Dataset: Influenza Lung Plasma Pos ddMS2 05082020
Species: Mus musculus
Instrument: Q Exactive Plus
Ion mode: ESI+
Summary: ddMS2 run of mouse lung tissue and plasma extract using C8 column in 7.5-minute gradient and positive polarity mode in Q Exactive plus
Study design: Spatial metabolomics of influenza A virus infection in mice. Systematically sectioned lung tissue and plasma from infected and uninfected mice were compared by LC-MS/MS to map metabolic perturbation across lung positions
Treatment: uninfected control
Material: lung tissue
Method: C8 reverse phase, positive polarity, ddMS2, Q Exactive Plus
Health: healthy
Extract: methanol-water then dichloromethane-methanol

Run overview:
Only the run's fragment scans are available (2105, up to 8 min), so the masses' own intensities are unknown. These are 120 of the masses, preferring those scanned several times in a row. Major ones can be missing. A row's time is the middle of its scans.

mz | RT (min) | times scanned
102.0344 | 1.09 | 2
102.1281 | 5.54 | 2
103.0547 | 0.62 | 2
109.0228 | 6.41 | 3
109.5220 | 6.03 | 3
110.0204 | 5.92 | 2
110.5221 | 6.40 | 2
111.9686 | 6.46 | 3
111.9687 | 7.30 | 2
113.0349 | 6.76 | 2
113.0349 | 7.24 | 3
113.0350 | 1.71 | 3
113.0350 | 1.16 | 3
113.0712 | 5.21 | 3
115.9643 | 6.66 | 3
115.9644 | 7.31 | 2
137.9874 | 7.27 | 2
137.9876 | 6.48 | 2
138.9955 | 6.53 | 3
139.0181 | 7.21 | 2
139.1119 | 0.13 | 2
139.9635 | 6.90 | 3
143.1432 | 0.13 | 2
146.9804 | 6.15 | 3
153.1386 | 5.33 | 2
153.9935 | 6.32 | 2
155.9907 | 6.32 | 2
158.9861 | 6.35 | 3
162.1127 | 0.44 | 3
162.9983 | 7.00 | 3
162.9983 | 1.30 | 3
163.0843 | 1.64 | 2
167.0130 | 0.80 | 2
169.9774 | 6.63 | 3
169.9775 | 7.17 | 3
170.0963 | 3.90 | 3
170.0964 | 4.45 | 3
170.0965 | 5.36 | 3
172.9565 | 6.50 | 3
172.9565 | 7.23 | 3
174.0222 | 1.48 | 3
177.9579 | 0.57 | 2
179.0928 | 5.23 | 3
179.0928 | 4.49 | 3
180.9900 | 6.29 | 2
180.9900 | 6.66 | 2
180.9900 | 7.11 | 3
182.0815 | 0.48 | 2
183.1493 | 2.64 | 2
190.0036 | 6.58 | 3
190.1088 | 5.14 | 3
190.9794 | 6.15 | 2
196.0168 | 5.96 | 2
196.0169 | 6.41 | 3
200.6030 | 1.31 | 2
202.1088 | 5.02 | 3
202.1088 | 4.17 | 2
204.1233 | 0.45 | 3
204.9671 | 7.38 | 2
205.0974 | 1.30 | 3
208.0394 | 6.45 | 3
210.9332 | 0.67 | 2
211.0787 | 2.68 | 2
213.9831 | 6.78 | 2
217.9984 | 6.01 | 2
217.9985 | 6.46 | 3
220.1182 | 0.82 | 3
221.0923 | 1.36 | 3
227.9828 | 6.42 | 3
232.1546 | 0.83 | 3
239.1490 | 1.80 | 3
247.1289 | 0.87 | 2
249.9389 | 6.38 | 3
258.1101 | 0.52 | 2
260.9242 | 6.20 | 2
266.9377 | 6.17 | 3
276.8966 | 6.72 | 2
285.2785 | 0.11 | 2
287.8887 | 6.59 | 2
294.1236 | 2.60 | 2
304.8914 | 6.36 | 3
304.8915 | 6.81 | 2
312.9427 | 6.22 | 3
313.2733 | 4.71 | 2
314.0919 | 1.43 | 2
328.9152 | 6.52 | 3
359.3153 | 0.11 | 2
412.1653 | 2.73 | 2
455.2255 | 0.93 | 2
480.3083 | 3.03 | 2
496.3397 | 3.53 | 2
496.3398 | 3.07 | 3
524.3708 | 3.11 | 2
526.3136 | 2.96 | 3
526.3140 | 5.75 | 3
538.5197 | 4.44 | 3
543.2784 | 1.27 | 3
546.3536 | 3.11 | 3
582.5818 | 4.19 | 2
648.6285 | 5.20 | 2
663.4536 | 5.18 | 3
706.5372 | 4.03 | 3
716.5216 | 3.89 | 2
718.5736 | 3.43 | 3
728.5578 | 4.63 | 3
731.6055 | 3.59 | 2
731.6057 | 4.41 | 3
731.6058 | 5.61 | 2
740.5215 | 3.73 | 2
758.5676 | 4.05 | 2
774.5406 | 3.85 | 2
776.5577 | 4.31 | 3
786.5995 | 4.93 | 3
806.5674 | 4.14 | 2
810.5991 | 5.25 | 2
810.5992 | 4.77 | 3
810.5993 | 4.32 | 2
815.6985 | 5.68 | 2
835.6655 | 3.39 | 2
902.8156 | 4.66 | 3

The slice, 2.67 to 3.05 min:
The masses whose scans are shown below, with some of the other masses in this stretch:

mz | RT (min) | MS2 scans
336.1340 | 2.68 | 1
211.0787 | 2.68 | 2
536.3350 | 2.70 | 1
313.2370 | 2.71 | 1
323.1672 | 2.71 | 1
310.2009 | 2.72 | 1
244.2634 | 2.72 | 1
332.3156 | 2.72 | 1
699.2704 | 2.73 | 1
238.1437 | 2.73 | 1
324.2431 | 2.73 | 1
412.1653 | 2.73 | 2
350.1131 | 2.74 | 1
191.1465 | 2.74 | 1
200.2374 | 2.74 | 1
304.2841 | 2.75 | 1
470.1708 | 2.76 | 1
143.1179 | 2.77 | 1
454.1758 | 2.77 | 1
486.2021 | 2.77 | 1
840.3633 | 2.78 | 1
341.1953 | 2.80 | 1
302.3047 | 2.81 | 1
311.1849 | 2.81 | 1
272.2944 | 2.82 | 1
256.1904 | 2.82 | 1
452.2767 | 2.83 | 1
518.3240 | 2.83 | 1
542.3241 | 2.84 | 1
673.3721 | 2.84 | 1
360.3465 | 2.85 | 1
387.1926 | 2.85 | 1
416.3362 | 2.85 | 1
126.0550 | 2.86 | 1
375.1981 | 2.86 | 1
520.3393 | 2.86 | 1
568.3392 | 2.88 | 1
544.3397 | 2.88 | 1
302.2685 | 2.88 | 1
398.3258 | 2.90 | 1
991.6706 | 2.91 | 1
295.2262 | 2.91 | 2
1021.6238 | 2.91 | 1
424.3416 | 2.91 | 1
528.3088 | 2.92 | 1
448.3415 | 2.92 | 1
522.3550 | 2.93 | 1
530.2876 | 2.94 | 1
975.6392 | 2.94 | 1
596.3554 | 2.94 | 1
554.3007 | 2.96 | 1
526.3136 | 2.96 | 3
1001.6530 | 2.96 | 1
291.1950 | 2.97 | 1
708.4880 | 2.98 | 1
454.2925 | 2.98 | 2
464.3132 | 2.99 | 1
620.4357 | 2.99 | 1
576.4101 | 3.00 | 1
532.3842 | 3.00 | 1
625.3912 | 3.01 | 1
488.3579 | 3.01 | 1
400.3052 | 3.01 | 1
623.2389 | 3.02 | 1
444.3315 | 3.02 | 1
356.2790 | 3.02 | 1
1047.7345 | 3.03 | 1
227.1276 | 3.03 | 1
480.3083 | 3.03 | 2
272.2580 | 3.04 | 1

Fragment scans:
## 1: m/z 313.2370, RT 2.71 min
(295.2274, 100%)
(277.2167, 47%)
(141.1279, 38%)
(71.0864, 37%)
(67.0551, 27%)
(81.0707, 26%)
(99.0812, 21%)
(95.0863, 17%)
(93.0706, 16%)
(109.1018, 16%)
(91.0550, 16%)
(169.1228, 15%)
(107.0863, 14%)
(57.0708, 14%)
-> Level 3: related to FA 18:3;O, with +H2O (+18.0106 Da). 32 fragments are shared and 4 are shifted. That gives C18H33O4+. The formula is firmer than the structure.
Fragment ions:
295.2274 = C18H31O3+ (H2O lost)
277.2167 = C18H29O2+ (2 H2O lost)
169.1228 = C10H17O2+ (C8H16O2 lost)
141.1279 = C9H17O+ (C9H16O3 lost)
109.1018 = C8H13+
107.0863 = C8H11+
99.0812 = C6H11O+
95.0863 = C7H11+
93.0706 = C7H9+
91.0550 = C7H7+
81.0707 = C6H9+
71.0864 = C5H11+
67.0551 = C5H7+
57.0708 = C4H9+

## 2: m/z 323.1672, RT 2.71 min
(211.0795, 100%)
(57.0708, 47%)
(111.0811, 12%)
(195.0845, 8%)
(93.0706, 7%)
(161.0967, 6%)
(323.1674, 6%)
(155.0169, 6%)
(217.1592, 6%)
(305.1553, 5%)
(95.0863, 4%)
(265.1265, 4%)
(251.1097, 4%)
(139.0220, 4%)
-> Ion formula probably C18H27O3S+. (p = 0.59).
Fragment ions:
323.1674 = C18H27O3S+ precursor
265.1265 = C15H21O2S+ (C3H6O lost)
217.1592 = C15H21O+ (C3H6O2S lost)
211.0795 = C11H15O2S+ (C7H12O lost)
195.0845 = C11H15OS+ (C7H12O2 lost)
161.0967 = C11H13O+ (C7H14O2S lost)
155.0169 = C7H7O2S+ (C11H20O lost)
111.0811 = C7H11O+
95.0863 = C7H11+
93.0706 = C7H9+
57.0708 = C4H9+

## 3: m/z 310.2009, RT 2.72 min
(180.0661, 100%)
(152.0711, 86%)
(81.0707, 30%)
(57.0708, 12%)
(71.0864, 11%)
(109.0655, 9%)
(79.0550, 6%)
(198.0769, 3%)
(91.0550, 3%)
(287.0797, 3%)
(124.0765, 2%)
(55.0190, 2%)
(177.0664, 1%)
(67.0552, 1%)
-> Composition C17H28NO4+; not identified further. (p = 0.99).
Fragment ions:
180.0661 = C9H10NO3+ (C8H18O lost)
152.0711 = C8H10NO2+ (C9H18O2 lost)
109.0655 = C7H9O+
81.0707 = C6H9+
79.0550 = C6H7+
71.0864 = C5H11+
57.0708 = C4H9+

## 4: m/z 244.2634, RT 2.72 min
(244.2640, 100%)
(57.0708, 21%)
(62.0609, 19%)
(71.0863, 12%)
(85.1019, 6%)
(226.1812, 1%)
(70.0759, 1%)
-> Composition C15H34NO+; not identified further. (p = 1.00).
Fragment ions:
244.2640 = C15H34NO+ precursor
85.1019 = C6H13+ (C9H21NO lost)
71.0863 = C5H11+ (C10H23NO lost)
62.0609 = C2H8NO+ (C13H26 lost)
57.0708 = C4H9+ (C11H25NO lost)

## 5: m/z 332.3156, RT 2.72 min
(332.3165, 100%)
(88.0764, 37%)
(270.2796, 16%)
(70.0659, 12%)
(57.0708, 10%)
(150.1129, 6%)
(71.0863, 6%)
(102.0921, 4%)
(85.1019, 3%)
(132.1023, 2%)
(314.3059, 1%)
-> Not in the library, but it fragments like Lauryldiethanolamine (CCCCCCCCCCCCN(CCO)CCO) offset by +58.0419 = +C3H6O. (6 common, 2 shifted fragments) So [M+H]+ of C19H41NO3. The scaffold is a hypothesis.
Fragment ions:
332.3165 = C19H42NO3+ precursor
314.3059 = C19H40NO2+ (H2O lost)
270.2796 = C17H36NO+ (C2H6O2 lost)
132.1023 = C6H14NO2+
102.0921 = C5H12NO+
88.0764 = C4H10NO+
85.1019 = C6H13+
71.0863 = C5H11+
70.0659 = C4H8N+
57.0708 = C4H9+

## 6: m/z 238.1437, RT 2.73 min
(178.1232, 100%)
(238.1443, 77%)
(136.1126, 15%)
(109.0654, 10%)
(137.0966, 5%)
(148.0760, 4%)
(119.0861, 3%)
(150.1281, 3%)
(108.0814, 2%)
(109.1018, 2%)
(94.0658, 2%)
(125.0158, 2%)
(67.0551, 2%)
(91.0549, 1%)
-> C13H20NO3+; most likely C13H19NO3 as [M+H]+. No structure assigned. (p = 0.88).
Fragment ions:
238.1443 = C13H20NO3+ precursor
178.1232 = C11H16NO+ (C2H4O2 lost)
148.0760 = C9H10NO+ (C4H10O2 lost)
137.0966 = C9H13O+ (C4H7NO2 lost)
136.1126 = C9H14N+ (C4H6O3 lost)
109.0654 = C7H9O+ (C6H11NO2 lost)

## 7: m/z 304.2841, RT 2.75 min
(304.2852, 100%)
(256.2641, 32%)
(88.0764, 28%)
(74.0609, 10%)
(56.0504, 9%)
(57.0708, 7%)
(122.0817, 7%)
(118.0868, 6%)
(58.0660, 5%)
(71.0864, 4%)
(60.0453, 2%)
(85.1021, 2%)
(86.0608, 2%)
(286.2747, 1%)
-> Composition C17H38NO3+; not identified further. (p = 0.98).
Fragment ions:
304.2852 = C17H38NO3+ precursor
286.2747 = C17H36NO2+ (H2O lost)
256.2641 = C16H34NO+ (CH4O2 lost)
122.0817 = C4H12NO3+ (C13H26 lost)
118.0868 = C5H12NO2+ (C12H26O lost)
88.0764 = C4H10NO+
86.0608 = C4H8NO+
85.1021 = C6H13+
74.0609 = C3H8NO+
71.0864 = C5H11+
60.0453 = C2H6NO+
58.0660 = C3H8N+
57.0708 = C4H9+
56.0504 = C3H6N+

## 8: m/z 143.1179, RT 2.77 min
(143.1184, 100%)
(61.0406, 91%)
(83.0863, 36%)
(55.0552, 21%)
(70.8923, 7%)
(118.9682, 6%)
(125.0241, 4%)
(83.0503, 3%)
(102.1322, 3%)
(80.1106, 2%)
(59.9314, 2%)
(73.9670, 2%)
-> Composition C7H15N2O+; not identified further. Possibly formed in the source. (p = 1.00).
Fragment ions:
143.1184 = C7H15N2O+ precursor
83.0863 = C6H11+ (CH4N2O lost)
55.0552 = C4H7+ (C3H8N2O lost)

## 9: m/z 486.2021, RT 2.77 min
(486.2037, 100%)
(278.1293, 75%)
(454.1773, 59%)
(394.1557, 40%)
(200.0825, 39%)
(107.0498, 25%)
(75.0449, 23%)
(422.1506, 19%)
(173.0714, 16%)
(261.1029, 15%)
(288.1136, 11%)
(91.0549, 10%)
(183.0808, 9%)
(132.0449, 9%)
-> C28H28N3O5+; most likely C28H27N3O5 as [M+H]+. No structure assigned. (p = 0.95).
Fragment ions:
486.2037 = C28H28N3O5+ precursor
454.1773 = C27H24N3O4+ (CH4O lost)
422.1506 = C26H20N3O3+
394.1557 = C25H20N3O2+ (C3H8O3 lost)
288.1136 = C18H14N3O+ (C10H14O4 lost)
278.1293 = C17H16N3O+
261.1029 = C17H13N2O+
200.0825 = C11H10N3O+
183.0808 = C13H11O+
173.0714 = C10H9N2O+
132.0449 = C8H6NO+
107.0498 = C7H7O+
91.0549 = C7H7+
75.0449 = C3H7O2+

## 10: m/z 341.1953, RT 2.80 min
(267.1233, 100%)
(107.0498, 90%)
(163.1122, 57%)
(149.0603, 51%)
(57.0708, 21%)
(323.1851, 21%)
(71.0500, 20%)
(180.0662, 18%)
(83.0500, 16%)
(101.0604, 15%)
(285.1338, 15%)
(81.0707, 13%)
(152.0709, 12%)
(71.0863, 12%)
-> Composition C18H29O6+; not identified further. (p = 0.93).
Fragment ions:
285.1338 = C14H21O6+ (C4H8 lost)
267.1233 = C14H19O5+ (C4H10O lost)
163.1122 = C11H15O+ (C7H14O5 lost)
149.0603 = C9H9O2+ (C9H20O4 lost)
107.0498 = C7H7O+
101.0604 = C5H9O2+
83.0500 = C5H7O+
81.0707 = C6H9+
71.0863 = C5H11+
71.0500 = C4H7O+
57.0708 = C4H9+

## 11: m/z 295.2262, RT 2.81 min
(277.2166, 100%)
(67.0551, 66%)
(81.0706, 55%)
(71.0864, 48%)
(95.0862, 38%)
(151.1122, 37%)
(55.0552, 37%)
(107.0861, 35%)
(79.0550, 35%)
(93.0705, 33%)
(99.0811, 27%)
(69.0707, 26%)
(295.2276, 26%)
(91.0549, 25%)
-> Composition C18H31O3+; not identified further. (p = 1.00).
Fragment ions:
295.2276 = C18H31O3+ precursor
277.2166 = C18H29O2+ (H2O lost)
151.1122 = C10H15O+ (C8H16O2 lost)
107.0861 = C8H11+ (C10H20O3 lost)
99.0811 = C6H11O+ (C12H20O2 lost)
95.0862 = C7H11+
93.0705 = C7H9+
91.0549 = C7H7+
81.0706 = C6H9+
79.0550 = C6H7+
71.0864 = C5H11+
69.0707 = C5H9+
67.0551 = C5H7+
55.0552 = C4H7+

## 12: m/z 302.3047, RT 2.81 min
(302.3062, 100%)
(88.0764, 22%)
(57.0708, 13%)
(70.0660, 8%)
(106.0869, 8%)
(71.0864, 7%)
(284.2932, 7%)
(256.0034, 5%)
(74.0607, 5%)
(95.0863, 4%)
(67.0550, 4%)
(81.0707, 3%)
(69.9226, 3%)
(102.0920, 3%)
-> Composition C18H40NO2+; not identified further. (p = 1.00).
Fragment ions:
302.3062 = C18H40NO2+ precursor
95.0863 = C7H11+
81.0707 = C6H9+
71.0864 = C5H11+
67.0550 = C5H7+
57.0708 = C4H9+

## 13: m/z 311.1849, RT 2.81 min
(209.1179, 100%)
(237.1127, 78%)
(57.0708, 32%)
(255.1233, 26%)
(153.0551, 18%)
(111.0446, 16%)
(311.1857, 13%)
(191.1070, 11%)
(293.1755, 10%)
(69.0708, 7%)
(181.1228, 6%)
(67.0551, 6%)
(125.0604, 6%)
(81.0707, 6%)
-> Composition C17H27O5+; not identified further. (p = 0.99).
Fragment ions:
311.1857 = C17H27O5+ precursor
293.1755 = C17H25O4+ (H2O lost)
255.1233 = C13H19O5+ (C4H8 lost)
237.1127 = C13H17O4+ (C4H10O lost)
209.1179 = C12H17O3+ (C5H10O2 lost)
191.1070 = C12H15O2+ (C5H12O3 lost)
181.1228 = C11H17O2+ (C6H10O3 lost)
153.0551 = C8H9O3+ (C9H18O2 lost)
125.0604 = C7H9O2+ (C10H18O3 lost)
111.0446 = C6H7O2+
81.0707 = C6H9+
69.0708 = C5H9+
67.0551 = C5H7+
57.0708 = C4H9+

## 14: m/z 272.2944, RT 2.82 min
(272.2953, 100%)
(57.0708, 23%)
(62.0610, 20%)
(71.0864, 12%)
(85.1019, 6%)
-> C17H38NO+; most likely C17H37NO as [M+H]+. No structure assigned. (p = 0.99).
Fragment ions:
272.2953 = C17H38NO+ precursor
85.1019 = C6H13+ (C11H25NO lost)
71.0864 = C5H11+
62.0610 = C2H8NO+
57.0708 = C4H9+
Possible structures for C17H37NO [M+H]+ (probability):
CCCCCCCCCCCCCC(C)NCCO (in silico): 0.12
2-pentadecoxyethanamine, CCCCCCCCCCCCCCCOCCN: 0.10
something else: 0.78

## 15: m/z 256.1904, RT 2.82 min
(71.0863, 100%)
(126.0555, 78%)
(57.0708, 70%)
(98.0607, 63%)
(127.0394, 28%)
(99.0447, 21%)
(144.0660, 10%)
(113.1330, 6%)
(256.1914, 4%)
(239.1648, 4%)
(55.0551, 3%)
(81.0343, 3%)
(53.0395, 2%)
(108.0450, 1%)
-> Composition C14H26NO3+; not identified further. (p = 1.00).
Fragment ions:
256.1914 = C14H26NO3+ precursor
144.0660 = C6H10NO3+ (C8H16 lost)
127.0394 = C6H7O3+ (C8H19N lost)
126.0555 = C6H8NO2+ (C8H18O lost)
113.1330 = C8H17+ (C6H9NO3 lost)
99.0447 = C5H7O2+ (C9H19NO lost)
98.0607 = C5H8NO+ (C9H18O2 lost)
71.0863 = C5H11+ (C9H15NO3 lost)
57.0708 = C4H9+ (C10H17NO3 lost)

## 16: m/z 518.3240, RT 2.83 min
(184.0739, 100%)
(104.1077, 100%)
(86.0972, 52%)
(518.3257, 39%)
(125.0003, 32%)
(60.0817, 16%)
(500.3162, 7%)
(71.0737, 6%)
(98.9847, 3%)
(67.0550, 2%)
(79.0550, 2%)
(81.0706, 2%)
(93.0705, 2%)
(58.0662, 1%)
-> LPC 18:3, C26H48NO7P, [M+H]+; lysophosphatidylcholine by its class-specific fragments.
Fragment ions:
518.3257 = C26H49NO7P+ precursor
500.3162 = C26H47NO6P+ (H2O lost)
184.0739 = C5H15NO4P+
125.0003 = C2H6O4P+
104.1077 = C5H14NO+
86.0972 = C5H12N+
60.0817 = C3H10N+

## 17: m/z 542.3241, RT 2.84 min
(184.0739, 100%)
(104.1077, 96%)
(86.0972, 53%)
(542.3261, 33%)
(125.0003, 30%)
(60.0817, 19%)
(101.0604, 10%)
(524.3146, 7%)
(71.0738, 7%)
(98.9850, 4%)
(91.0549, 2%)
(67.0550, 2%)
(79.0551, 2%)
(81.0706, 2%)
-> Composition C26H50NNaO7P+; not identified further. Another ion of the same compound would help confirm this. (p = 0.96).
Fragment ions:
542.3261 = C26H50NNaO7P+ precursor
524.3146 = C26H48NNaO6P+ (H2O lost)
104.1077 = C5H14NO+
101.0604 = C5H9O2+
86.0972 = C5H12N+
60.0817 = C3H10N+

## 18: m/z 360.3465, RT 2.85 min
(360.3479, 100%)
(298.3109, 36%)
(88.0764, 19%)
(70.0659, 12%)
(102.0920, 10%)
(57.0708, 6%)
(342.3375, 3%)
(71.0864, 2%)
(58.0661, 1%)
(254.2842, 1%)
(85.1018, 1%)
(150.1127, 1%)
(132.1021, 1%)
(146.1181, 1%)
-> C21H46NO3+; most likely C21H45NO3 as [M+H]+. No structure assigned. (p = 0.99). Likely class: Organonitrogen compounds.
Fragment ions:
360.3479 = C21H46NO3+ precursor
342.3375 = C21H44NO2+ (H2O lost)
298.3109 = C19H40NO+ (C2H6O2 lost)
102.0920 = C5H12NO+
88.0764 = C4H10NO+
71.0864 = C5H11+
70.0659 = C4H8N+
57.0708 = C4H9+
Possible structures for C21H45NO3 [M+H]+ (probability):
CCCCCCCCCCCCCCCN(CCO)CCOCCO (in silico): 0.22
something else: 0.78

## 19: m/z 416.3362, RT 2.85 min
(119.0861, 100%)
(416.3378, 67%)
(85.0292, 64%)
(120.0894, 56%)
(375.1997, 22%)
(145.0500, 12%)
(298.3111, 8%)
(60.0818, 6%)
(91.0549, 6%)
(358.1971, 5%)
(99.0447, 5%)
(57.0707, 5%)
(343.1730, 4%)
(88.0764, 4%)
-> acylcarnitine; CAR 16:0;O; C23H45NO5; [M+H]+.
Fragment ions:
416.3378 = C23H46NO5+ precursor
298.3111 = C19H40NO+ (C4H6O4 lost)
145.0500 = C6H9O4+
119.0861 = C9H11+
99.0447 = C5H7O2+
91.0549 = C7H7+
88.0764 = C4H10NO+
85.0292 = C4H5O2+
60.0818 = C3H10N+
57.0707 = C4H9+

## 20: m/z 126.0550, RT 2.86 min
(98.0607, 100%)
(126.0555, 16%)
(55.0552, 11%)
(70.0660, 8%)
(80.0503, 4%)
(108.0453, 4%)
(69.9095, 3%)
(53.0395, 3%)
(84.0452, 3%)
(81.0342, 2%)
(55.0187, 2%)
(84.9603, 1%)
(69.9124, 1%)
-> Composition C6H8NO2+; not identified further. (p = 0.99).
Fragment ions:
126.0555 = C6H8NO2+ precursor
108.0453 = C6H6NO+ (H2O lost)
98.0607 = C5H8NO+ (CO lost)
80.0503 = C5H6N+ (CH2O2 lost)
70.0660 = C4H8N+ (C2O2 lost)
55.0552 = C4H7+ (C2HNO2 lost)

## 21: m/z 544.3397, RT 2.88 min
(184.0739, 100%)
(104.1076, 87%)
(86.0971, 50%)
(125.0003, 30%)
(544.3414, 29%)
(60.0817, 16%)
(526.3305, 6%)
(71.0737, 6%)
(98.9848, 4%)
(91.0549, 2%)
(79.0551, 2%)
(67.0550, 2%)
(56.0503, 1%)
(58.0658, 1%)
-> Composition C26H52NNaO7P+; not identified further. Another ion of the same compound would help confirm this. (p = 0.91).
Fragment ions:
544.3414 = C26H52NNaO7P+ precursor
526.3305 = C26H50NNaO6P+ (H2O lost)
104.1076 = C5H14NO+
86.0971 = C5H12N+
60.0817 = C3H10N+

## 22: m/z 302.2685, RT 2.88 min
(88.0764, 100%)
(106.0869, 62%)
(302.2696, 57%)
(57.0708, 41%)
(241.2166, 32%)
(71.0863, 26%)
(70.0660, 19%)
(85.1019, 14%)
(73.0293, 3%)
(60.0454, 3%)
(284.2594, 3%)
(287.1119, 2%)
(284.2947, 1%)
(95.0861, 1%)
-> Level 3: related to the [M+H]+ ion of Lauryl diethanolamide, CCCCCCCCCCCC(=O)N(CCO)CCO, with +CH2 (+14.0157 Da). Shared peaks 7, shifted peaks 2. Formula C17H35NO3, [M+H]+. Likely change: one more CH2 (methylated form or homolog). The scaffold is a hypothesis.
Fragment ions:
302.2696 = C17H36NO3+ precursor
284.2594 = C17H34NO2+ (H2O lost)
241.2166 = C15H29O2+ (C2H7NO lost)
106.0869 = C4H12NO2+ (C13H24O lost)
95.0861 = C7H11+
88.0764 = C4H10NO+
85.1019 = C6H13+
73.0293 = C3H5O2+
71.0863 = C5H11+
70.0660 = C4H8N+
60.0454 = C2H6NO+
57.0708 = C4H9+

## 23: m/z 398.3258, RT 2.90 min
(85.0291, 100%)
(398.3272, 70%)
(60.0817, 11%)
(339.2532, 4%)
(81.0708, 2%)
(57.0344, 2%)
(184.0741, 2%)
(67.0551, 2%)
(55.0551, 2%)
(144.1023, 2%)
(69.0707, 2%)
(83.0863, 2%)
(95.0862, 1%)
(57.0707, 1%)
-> Composition C23H44NO4+; not identified further. (p = 1.00).
Fragment ions:
398.3272 = C23H44NO4+ precursor
85.0291 = C4H5O2+
60.0817 = C3H10N+

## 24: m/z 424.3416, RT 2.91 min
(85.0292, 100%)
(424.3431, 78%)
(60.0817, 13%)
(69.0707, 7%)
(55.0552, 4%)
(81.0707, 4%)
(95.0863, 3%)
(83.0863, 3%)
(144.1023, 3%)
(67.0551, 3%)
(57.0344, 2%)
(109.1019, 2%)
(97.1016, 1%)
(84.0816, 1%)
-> Composition C25H46NO4+; not identified further. (p = 1.00).
Fragment ions:
424.3431 = C25H46NO4+ precursor
85.0292 = C4H5O2+
69.0707 = C5H9+
60.0817 = C3H10N+
55.0552 = C4H7+

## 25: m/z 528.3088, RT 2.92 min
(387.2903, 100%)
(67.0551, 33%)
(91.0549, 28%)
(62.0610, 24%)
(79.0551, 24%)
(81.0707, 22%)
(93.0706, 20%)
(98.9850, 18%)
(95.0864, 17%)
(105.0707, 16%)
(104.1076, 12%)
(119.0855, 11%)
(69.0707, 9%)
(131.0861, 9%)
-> Composition C27H47NO7P+; not identified further. (p = 1.00).
Fragment ions:
387.2903 = C25H39O3+ (C2H8NO4P lost)
131.0861 = C10H11+
119.0855 = C9H11+
105.0707 = C8H9+
104.1076 = C5H14NO+
98.9850 = H4O4P+
95.0864 = C7H11+
93.0706 = C7H9+
91.0549 = C7H7+
81.0707 = C6H9+
79.0551 = C6H7+
69.0707 = C5H9+
67.0551 = C5H7+
62.0610 = C2H8NO+

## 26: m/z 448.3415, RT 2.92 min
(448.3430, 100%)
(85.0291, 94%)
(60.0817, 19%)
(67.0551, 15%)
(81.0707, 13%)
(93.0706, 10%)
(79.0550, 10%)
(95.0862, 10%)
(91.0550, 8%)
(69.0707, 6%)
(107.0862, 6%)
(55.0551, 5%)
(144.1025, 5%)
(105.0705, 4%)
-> Lipid CAR 20:4 (C27H45NO4, [M+H]+), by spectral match. The chain is known only by its carbons and double bonds.
Fragment ions:
448.3430 = C27H46NO4+ precursor
144.1025 = C7H14NO2+
107.0862 = C8H11+
105.0705 = C8H9+
95.0862 = C7H11+
93.0706 = C7H9+
91.0550 = C7H7+
85.0291 = C4H5O2+
81.0707 = C6H9+
79.0550 = C6H7+
69.0707 = C5H9+
67.0551 = C5H7+
60.0817 = C3H10N+
55.0551 = C4H7+

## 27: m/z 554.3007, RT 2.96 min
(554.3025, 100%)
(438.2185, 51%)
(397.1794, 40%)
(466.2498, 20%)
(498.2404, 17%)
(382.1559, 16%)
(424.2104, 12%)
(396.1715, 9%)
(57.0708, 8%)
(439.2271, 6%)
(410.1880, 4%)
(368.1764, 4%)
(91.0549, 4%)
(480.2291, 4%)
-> Losses from the precursor: C4H8 to 498.2404. By mass alone: 91.0549 C7H7+, 57.0708 C4H9+. Candidate ion formulas, none certain: C34H40N3O4+ 0.21.

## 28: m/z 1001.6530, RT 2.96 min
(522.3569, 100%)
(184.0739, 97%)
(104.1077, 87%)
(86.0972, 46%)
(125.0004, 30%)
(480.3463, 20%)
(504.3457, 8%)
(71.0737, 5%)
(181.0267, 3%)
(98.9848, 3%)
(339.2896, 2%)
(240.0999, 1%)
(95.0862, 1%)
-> By mass alone: 104.1077 C5H14NO+, 86.0972 C5H12N+. Commonly read as 104.1077 (choline), though other structures fit.

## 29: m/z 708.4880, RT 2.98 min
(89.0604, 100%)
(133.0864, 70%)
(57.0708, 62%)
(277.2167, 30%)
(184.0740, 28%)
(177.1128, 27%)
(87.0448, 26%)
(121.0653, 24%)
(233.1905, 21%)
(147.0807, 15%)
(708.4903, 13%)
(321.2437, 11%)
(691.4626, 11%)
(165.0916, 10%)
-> [M+NH4]+ of C36H66O12; best candidate, uncertain: Octoxynol-11, CC(C)(C)CC(C)(C)c1ccc(OCCOCCOCCOCCOCCOCCOCCOCCOCCOCCOCCO)cc1. (p = 0.63).
Fragment ions:
708.4903 = C36H70NO12+ precursor
321.2437 = C20H33O3+
277.2167 = C18H29O2+
233.1905 = C16H25O+
177.1128 = C8H17O4+
165.0916 = C10H13O2+
147.0807 = C10H11O+
133.0864 = C6H13O3+
121.0653 = C8H9O+
89.0604 = C4H9O2+
87.0448 = C4H7O2+
57.0708 = C4H9+
Possible structures for C36H66O12 [M+NH4]+ (probability):
Octoxynol-11, CC(C)(C)CC(C)(C)c1ccc(OCCOCCOCCOCCOCCOCCOCCOCCOCCOCCOCCO)cc1: 0.63
CCCCCCCCc1ccc(OCCOCCOCCOCCOCCOCCOCCOCCOCCOCCOCCO)cc1: 0.03
something else: 0.34

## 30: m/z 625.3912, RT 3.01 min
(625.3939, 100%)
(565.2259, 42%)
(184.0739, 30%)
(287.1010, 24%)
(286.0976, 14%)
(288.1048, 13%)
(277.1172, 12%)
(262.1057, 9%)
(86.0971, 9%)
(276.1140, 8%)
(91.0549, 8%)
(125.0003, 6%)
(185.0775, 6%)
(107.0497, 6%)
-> By mass alone: 107.0497 C7H7O+, 91.0549 C7H7+, 86.0971 C5H12N+. Commonly read as 91.0549 (benzyl or tropylium), though other structures fit.

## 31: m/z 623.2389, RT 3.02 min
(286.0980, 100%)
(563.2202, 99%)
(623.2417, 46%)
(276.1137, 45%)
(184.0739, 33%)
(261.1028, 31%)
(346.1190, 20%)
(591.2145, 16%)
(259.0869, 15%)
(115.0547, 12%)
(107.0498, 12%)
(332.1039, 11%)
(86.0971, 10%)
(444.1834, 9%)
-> Losses from the precursor: CH4O to 591.2145, C2H4O2 to 563.2202. By mass alone: 115.0547 C9H7+, 107.0498 C7H7O+, 86.0971 C5H12N+.

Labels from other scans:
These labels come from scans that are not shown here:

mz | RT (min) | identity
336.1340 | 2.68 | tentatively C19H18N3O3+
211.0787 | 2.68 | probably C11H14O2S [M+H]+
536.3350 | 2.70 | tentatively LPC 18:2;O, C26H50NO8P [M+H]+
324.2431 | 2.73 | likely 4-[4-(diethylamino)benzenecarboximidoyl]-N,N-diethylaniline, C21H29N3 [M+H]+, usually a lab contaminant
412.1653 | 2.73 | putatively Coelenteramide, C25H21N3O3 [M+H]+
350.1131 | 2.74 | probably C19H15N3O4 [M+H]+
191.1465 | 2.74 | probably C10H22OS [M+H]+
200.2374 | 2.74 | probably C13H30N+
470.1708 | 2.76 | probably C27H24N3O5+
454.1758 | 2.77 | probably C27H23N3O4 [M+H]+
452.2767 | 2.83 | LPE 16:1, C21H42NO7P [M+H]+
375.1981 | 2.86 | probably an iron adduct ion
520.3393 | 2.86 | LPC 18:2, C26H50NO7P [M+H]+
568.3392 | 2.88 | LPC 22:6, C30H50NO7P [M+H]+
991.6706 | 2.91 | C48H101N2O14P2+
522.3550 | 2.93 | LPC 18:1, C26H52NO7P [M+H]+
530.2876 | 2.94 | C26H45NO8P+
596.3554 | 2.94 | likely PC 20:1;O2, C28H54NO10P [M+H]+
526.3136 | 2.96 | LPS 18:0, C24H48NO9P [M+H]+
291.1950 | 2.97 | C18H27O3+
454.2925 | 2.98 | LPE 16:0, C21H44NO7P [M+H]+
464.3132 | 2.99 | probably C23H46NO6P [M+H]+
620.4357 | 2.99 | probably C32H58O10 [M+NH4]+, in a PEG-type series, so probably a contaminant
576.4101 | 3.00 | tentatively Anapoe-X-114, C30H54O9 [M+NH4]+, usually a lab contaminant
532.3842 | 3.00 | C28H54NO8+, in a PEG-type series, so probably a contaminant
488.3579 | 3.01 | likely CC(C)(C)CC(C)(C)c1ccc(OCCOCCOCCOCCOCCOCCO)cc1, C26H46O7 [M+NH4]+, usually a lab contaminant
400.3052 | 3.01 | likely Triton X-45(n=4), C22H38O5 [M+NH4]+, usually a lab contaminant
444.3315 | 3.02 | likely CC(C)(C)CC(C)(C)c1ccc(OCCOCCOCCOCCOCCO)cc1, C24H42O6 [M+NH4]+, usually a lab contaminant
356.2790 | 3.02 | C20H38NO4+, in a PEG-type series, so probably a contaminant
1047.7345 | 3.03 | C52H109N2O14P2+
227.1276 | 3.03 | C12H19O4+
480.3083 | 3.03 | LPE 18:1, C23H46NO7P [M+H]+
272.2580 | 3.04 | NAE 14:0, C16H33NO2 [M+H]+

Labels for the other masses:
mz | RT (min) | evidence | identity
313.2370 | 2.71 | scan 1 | C18H33O4+
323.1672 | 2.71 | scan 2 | tentatively C18H27O3S+
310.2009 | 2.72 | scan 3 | C17H28NO4+
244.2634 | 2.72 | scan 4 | C15H34NO+
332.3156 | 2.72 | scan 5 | probably C19H41NO3 [M+H]+
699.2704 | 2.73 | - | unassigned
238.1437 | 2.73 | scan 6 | probably C13H19NO3 [M+H]+
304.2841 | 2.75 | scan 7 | C17H38NO3+
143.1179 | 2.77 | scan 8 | C7H15N2O+
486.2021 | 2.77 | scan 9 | probably C28H27N3O5 [M+H]+
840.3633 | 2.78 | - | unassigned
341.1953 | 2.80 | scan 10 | C18H29O6+
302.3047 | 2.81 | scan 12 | C18H40NO2+
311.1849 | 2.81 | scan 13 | C17H27O5+
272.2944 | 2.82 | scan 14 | probably C17H37NO [M+H]+
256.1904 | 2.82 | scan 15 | C14H26NO3+
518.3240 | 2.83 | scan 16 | LPC 18:3, C26H48NO7P [M+H]+
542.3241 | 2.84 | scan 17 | probably C26H50NNaO7P+
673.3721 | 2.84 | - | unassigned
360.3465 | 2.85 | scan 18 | probably C21H45NO3 [M+H]+
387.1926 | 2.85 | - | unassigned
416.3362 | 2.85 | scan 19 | CAR 16:0;O, C23H45NO5 [M+H]+
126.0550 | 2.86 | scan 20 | C6H8NO2+
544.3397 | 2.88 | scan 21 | probably C26H52NNaO7P+
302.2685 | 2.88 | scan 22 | probably C17H35NO3 [M+H]+
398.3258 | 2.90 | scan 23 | C23H44NO4+
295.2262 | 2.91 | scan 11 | C18H31O3+
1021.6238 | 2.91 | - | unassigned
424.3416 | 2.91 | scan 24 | C25H46NO4+
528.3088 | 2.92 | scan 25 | C27H47NO7P+
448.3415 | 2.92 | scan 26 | putatively CAR 20:4, C27H45NO4 [M+H]+
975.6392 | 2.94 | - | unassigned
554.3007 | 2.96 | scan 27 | unassigned
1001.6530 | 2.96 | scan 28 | unassigned
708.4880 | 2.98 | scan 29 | tentatively Octoxynol-11, C36H66O12 [M+NH4]+, usually a lab contaminant
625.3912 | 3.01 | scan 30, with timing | probably [M+Na]+ of the molecule that gives 620.4357 (C32H58O10), in a PEG-type series, so probably a contaminant
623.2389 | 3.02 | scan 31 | unassigned

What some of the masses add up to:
- At 2.99 min, 2 masses probably come from one molecule, C32H58O10, in a PEG-type series, so probably a contaminant: 620.4357 [M+NH4]+ and 625.3912 [M+Na]+.